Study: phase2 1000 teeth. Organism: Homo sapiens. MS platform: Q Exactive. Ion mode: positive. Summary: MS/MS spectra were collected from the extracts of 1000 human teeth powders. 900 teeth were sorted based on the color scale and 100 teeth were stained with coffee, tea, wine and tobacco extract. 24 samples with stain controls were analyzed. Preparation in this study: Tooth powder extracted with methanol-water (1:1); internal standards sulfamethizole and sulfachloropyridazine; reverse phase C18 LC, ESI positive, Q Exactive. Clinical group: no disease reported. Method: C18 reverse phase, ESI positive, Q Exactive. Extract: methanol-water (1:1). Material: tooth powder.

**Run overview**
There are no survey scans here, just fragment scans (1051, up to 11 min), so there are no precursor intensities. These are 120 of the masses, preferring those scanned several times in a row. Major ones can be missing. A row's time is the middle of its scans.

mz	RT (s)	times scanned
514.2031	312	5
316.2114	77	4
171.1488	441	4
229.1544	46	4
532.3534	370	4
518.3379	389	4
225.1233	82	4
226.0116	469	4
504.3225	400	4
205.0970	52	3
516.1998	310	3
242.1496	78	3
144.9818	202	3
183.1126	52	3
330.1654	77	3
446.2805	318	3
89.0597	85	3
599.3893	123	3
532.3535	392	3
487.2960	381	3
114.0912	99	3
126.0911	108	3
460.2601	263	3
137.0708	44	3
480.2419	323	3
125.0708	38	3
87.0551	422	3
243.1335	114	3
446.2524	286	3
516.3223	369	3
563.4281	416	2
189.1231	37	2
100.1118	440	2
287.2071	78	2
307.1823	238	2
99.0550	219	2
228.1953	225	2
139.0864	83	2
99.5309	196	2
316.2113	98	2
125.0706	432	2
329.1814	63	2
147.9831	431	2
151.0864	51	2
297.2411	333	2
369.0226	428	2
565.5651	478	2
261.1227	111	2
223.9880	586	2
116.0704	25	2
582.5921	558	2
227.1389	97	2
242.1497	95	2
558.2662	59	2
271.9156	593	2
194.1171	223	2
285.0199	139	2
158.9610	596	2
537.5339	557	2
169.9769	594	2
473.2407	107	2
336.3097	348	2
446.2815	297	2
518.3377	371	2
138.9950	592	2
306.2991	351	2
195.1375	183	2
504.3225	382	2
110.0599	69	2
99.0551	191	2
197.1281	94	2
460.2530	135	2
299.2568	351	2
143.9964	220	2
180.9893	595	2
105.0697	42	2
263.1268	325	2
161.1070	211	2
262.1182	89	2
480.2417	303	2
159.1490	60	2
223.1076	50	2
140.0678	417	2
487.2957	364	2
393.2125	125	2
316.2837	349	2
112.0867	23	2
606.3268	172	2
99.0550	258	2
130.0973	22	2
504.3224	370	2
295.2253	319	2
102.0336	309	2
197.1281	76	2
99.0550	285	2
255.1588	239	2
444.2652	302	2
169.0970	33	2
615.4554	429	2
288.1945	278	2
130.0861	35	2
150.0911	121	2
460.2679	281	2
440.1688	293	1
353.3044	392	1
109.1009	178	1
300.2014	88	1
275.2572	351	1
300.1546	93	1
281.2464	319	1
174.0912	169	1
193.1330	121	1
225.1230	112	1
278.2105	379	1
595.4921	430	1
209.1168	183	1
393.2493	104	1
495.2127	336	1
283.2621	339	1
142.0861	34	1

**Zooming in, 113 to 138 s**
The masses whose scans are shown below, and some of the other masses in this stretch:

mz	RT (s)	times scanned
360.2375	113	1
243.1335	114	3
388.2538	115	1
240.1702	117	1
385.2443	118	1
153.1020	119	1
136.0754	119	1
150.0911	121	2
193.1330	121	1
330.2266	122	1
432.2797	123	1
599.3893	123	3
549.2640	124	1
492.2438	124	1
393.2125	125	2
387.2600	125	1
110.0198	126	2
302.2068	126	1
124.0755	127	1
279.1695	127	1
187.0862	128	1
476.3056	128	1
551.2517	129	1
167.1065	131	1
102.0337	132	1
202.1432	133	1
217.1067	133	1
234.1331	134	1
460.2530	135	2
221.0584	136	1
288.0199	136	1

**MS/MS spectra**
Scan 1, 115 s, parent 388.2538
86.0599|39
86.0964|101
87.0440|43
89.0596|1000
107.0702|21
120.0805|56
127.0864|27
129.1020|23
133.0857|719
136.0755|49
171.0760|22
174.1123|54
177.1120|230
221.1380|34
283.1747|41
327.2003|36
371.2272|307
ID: Likely Octaethylene glycol, OCCOCCOCCOCCOCCOCCOCCOCCO (C16H34O9, [M+NH4]+). Estimated probability 0.90. Class: Organooxygen compounds.
Structure candidates for C16H34O9 [M+NH4]+, most likely first:
  Octaethylene glycol, OCCOCCOCCOCCOCCOCCOCCOCCO 0.90
  none of these 0.10
Peak assignments:
  87.0440 = C4H7O2+
  89.0596 = C4H9O2+ (*CCOCCO)
  133.0857 = C6H13O3+ (*CCOCCOCCO)
  174.1123 = C8H16NO3+
  177.1120 = C8H17O4+ (*CCOCCOCCOCCO)
  283.1747 = C12H27O7+ (*OCCOCCOCCOCCOCCOCCO)
  371.2272 = C16H35O9+ (NH3 lost)

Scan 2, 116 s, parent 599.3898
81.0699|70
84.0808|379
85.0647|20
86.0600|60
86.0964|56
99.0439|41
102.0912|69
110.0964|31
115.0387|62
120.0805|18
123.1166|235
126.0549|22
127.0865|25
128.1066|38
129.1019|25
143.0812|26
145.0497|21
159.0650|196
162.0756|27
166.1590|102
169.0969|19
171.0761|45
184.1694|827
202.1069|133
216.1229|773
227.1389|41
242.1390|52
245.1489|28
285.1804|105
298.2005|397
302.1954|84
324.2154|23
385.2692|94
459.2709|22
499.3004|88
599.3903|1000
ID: Ion formula probably C31H55N2O9+. Estimated probability 0.67.
Peak assignments:
  81.0699 = C6H9+
  84.0808 = C5H10N+
  86.0600 = C4H8NO+
  86.0964 = C5H12N+
  99.0439 = C5H7O2+
  102.0912 = C5H12NO+
  115.0387 = C5H7O3+
  123.1166 = C9H15+
  128.1066 = C7H14NO+
  159.0650 = C7H11O4+
  166.1590 = C11H20N+
  171.0761 = C7H11N2O3+
  184.1694 = C11H22NO+
  202.1069 = C9H16NO4+
  216.1229 = C10H18NO4+
  227.1389 = C11H19N2O3+
  242.1390 = C12H20NO4+
  285.1804 = C14H25N2O4+
  298.2005 = C16H28NO4+
  302.1954 = C15H28NO5+
  385.2692 = C20H37N2O5+
  499.3004 = C25H43N2O8+
  599.3903 = precursor

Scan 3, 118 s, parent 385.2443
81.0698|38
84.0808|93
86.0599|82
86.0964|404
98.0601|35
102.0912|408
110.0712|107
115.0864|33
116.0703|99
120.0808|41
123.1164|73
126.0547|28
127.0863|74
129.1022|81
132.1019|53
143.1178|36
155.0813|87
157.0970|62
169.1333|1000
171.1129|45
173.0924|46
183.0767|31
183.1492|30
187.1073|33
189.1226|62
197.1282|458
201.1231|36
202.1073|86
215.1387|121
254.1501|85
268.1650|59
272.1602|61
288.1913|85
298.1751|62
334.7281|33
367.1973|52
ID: Ion C18H33N4O5+, likely [M+H]+ of C18H32N4O5; structure open. A better scan would help confirm this. Estimated probability 0.87.
Peak assignments:
  84.0808 = C5H10N+
  86.0599 = C4H8NO+
  86.0964 = C5H12N+
  102.0912 = C5H12NO+
  110.0712 = C5H8N3+
  116.0703 = C5H10NO2+
  120.0808 = C8H10N+
  123.1164 = C9H15+
  127.0863 = C6H11N2O+
  129.1022 = C6H13N2O+
  132.1019 = C6H14NO2+
  155.0813 = C7H11N2O2+
  157.0970 = C7H13N2O2+
  169.1333 = C9H17N2O+
  171.1129 = C8H15N2O2+
  173.0924 = C7H13N2O3+
  189.1226 = C8H17N2O3+
  197.1282 = C10H17N2O2+
  202.1073 = C9H16NO4+
  215.1387 = C10H19N2O3+
  254.1501 = C12H20N3O3+
  268.1650 = C13H22N3O3+
  272.1602 = C12H22N3O4+
  288.1913 = C13H26N3O4+ (C5H7NO lost)
  298.1751 = C14H24N3O4+ (C4H9NO lost)

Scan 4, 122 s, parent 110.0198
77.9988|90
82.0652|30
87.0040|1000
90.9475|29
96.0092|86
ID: Reads as inorganic or metal-containing ion. A better scan would help confirm this. Estimated probability 0.90.

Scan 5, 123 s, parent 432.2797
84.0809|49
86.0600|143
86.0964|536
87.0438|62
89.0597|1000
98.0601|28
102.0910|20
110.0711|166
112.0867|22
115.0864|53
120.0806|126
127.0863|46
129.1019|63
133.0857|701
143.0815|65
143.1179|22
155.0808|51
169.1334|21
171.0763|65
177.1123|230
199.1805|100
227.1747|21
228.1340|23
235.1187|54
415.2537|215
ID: Ion formula probably C18H42NO10+. Estimated probability 0.82.
Peak assignments:
  87.0438 = C4H7O2+
  89.0597 = C4H9O2+
  133.0857 = C6H13O3+
  177.1123 = C8H17O4+
  415.2537 = C18H39O10+ (NH3 lost)

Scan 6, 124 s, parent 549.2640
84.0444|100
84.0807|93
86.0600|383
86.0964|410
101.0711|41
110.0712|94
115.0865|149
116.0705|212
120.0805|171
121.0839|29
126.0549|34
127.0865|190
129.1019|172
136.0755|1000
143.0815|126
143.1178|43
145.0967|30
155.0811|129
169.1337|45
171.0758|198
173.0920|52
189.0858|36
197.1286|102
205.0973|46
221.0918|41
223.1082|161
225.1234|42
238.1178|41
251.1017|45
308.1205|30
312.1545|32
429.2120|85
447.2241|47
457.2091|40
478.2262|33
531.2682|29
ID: Ion formula probably C25H37N6O8+. Estimated probability 0.56.
Peak assignments:
  84.0444 = C4H6NO+
  84.0807 = C5H10N+
  86.0600 = C4H8NO+
  86.0964 = C5H12N+
  101.0711 = C4H9N2O+
  110.0712 = C5H8N3+
  115.0865 = C5H11N2O+
  116.0705 = C5H10NO2+
  120.0805 = C8H10N+
  127.0865 = C6H11N2O+
  129.1019 = C6H13N2O+
  136.0755 = C8H10NO+
  143.0815 = C6H11N2O2+
  143.1178 = C7H15N2O+
  155.0811 = C7H11N2O2+
  169.1337 = C9H17N2O+
  171.0758 = C7H11N2O3+
  173.0920 = C7H13N2O3+
  197.1286 = C10H17N2O2+
  205.0973 = C11H13N2O2+
  221.0918 = C11H13N2O3+
  223.1082 = C11H15N2O3+
  225.1234 = C11H17N2O3+
  238.1178 = C11H16N3O3+
  251.1017 = C12H15N2O4+
  429.2120 = C22H29N4O5+
  447.2241 = C22H31N4O6+

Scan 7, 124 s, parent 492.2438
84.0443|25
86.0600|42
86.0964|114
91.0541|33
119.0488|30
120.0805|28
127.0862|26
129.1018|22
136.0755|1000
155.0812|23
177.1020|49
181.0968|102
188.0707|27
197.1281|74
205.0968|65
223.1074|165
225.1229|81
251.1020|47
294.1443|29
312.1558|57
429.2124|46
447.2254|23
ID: Ion C23H34N5O7+, likely [M+H]+ of C23H33N5O7; structure open. Estimated probability 0.90.
Structure candidates for C23H33N5O7 [M+H]+, most likely first:
  CC(C)CC(NC(=O)C1CCC(=O)N1)C(=O)NC(CO)C(=O)NC(Cc1ccc(O)cc1)C(N)=O (in silico) 0.14
  none of these 0.86
Peak assignments:
  86.0600 = C4H8NO+
  86.0964 = C5H12N+
  136.0755 = C8H10NO+
  177.1020 = C10H13N2O+
  181.0968 = C9H13N2O2+
  197.1281 = C10H17N2O2+
  205.0968 = C11H13N2O2+
  223.1074 = C11H15N2O3+
  225.1229 = C11H17N2O3+
  251.1020 = C12H15N2O4+
  312.1558 = C14H22N3O5+
  429.2124 = C22H29N4O5+ (CH5NO2 lost)

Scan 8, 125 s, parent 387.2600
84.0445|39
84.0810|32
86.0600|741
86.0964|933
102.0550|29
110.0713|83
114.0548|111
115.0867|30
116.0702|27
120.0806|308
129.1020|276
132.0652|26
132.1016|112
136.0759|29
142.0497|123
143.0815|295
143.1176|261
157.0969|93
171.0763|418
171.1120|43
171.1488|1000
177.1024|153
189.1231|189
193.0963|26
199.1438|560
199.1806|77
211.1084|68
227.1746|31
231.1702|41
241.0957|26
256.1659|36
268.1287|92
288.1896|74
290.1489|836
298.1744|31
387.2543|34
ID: Ion C18H35N4O5+, likely [M+H]+ of C18H34N4O5; structure open. Estimated probability 0.81. Class: Polypeptides.
Peak assignments:
  86.0600 = C4H8NO+
  86.0964 = C5H12N+
  110.0713 = C5H8N3+
  114.0548 = C5H8NO2+
  120.0806 = C8H10N+
  129.1020 = C6H13N2O+
  132.1016 = C6H14NO2+
  142.0497 = C6H8NO3+
  143.0815 = C6H11N2O2+
  143.1176 = C7H15N2O+
  157.0969 = C7H13N2O2+
  171.0763 = C7H11N2O3+
  171.1120 = C8H15N2O2+
  171.1488 = C9H19N2O+
  177.1024 = C10H13N2O+
  189.1231 = C8H17N2O3+
  199.1438 = C10H19N2O2+
  199.1806 = C11H23N2O+
  211.1084 = C10H15N2O3+
  231.1702 = C11H23N2O3+

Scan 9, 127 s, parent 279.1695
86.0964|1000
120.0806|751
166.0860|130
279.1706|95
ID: [M+H]+ of C15H22N2O3; a weak lead is H-Leu-Phe-OH, CC(C)CC(N)C(=O)NC(Cc1ccccc1)C(=O)O or something close to it. Estimated probability 0.53.
Peak assignments:
  86.0964 = C5H12N+
  120.0806 = C8H10N+
  166.0860 = C9H12NO2+
  279.1706 = precursor

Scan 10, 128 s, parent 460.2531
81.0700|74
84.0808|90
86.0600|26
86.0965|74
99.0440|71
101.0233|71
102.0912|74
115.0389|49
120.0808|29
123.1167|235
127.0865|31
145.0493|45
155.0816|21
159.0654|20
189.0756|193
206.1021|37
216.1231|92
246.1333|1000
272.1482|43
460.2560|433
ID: Ion C22H38NO9+, likely [M+H]+ of C22H37NO9; structure open. Estimated probability 0.86.
Structure candidates for C22H37NO9 [M+H]+, most likely first:
  COC(=O)CCC(=O)OC1CC(C)(C)N(CCOC(=O)CCC(=O)OCCO)C(C)(C)C1 (in silico) 0.20
  none of these 0.80
Peak assignments:
  81.0700 = C6H9+
  84.0808 = C5H10N+
  86.0965 = C5H12N+
  99.0440 = C5H7O2+
  101.0233 = C4H5O3+
  102.0912 = C5H12NO+
  115.0389 = C5H7O3+
  123.1167 = C9H15+
  145.0493 = C6H9O4+
  189.0756 = C8H13O5+
  216.1231 = C10H18NO4+
  246.1333 = C11H20NO5+
  272.1482 = C13H22NO5+
  460.2560 = precursor

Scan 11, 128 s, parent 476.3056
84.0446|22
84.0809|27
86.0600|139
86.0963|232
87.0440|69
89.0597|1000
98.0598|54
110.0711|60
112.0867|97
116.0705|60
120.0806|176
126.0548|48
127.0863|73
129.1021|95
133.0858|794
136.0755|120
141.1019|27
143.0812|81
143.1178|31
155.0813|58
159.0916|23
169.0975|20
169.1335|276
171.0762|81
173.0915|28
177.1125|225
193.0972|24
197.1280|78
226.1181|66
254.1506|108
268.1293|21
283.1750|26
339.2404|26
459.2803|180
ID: Ion formula probably C20H46NO11+. A better scan would help confirm this. Estimated probability 0.73.
Peak assignments:
  87.0440 = C4H7O2+
  89.0597 = C4H9O2+
  133.0858 = C6H13O3+
  177.1125 = C8H17O4+
  254.1506 = C14H22O4+•
  459.2803 = C20H43O11+ (NH3 lost)

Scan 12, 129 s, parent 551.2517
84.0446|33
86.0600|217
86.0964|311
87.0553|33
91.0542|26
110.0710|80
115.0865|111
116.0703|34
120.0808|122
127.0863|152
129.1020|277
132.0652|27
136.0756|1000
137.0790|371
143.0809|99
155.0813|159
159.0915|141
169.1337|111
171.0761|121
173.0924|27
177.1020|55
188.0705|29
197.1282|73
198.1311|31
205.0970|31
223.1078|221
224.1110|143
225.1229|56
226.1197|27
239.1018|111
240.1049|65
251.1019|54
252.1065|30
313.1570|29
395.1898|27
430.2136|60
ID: Ion formula probably C25H36N5O9+. What was isolated is the M+1 isotope of that ion. Estimated probability 0.71.

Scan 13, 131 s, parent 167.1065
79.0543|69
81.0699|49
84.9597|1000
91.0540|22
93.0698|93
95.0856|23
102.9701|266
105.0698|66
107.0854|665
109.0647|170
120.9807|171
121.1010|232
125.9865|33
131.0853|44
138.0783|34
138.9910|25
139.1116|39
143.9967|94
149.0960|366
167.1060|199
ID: Ion formula C10H15O2+; adduct and structure open. Possibly formed in the source.

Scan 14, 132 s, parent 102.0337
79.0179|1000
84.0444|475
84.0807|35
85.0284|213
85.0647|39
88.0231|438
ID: No confident formula. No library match.

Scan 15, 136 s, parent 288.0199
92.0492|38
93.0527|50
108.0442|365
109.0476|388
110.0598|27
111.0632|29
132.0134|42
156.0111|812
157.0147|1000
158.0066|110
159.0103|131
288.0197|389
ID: [M+H]+ of C10H10ClN3O3S; best candidate, uncertain: Cc1onc(NS(=O)(=O)c2ccc(N)cc2)c1Cl. Estimated probability 0.65.
Structure candidates for C10H10ClN3O3S [M+H]+, most likely first:
  Cc1onc(NS(=O)(=O)c2ccc(N)cc2)c1Cl 0.65
  none of these 0.35
Peak assignments:
  108.0442 = C6H6NO+
  156.0111 = C6H6NO2S+
  159.0103 = C6H7O3S+
  288.0197 = precursor

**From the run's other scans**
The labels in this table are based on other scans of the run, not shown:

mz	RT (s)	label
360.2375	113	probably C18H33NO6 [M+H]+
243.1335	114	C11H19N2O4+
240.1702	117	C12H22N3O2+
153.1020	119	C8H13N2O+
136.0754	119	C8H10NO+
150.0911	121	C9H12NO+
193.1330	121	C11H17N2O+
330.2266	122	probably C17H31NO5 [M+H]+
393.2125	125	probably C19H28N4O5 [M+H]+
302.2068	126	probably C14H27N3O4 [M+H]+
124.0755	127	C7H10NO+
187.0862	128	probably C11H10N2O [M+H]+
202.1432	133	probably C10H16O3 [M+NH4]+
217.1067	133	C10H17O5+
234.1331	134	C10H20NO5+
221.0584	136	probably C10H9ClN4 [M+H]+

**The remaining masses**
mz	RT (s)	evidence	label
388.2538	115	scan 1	likely Octaethylene glycol, C16H34O9 [M+NH4]+, usually a lab contaminant
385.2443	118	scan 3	probably C18H32N4O5 [M+H]+
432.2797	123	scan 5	tentatively C18H42NO10+, in a PEG-type series, so probably a contaminant
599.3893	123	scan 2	tentatively C31H55N2O9+
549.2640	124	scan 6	tentatively C25H37N6O8+
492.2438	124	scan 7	probably C23H33N5O7 [M+H]+
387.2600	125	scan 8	probably C18H34N4O5 [M+H]+
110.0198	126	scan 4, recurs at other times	probably an inorganic or metal-containing ion (perhaps background, or a peak's tail)
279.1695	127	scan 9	tentatively H-Leu-Phe-OH or an isomer, C15H22N2O3 [M+H]+
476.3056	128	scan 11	tentatively C20H46NO11+, in a PEG-type series, so probably a contaminant
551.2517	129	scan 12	perhaps an isotope peak of C25H36N5O9+
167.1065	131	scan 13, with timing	probably [M+H-H2O]+ of the molecule that gives 202.1432 (C10H16O3)
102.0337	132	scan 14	not assigned
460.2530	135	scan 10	probably C22H37NO9 [M+H]+
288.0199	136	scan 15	tentatively Cc1onc(NS(=O)(=O)c2ccc(N)cc2)c1Cl, C10H10ClN3O3S [M+H]+, often an added standard

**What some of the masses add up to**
- At 133 s, 2 masses probably come from one molecule, C10H16O3: 202.1432 [M+NH4]+ and 167.1065 [M+H-H2O]+.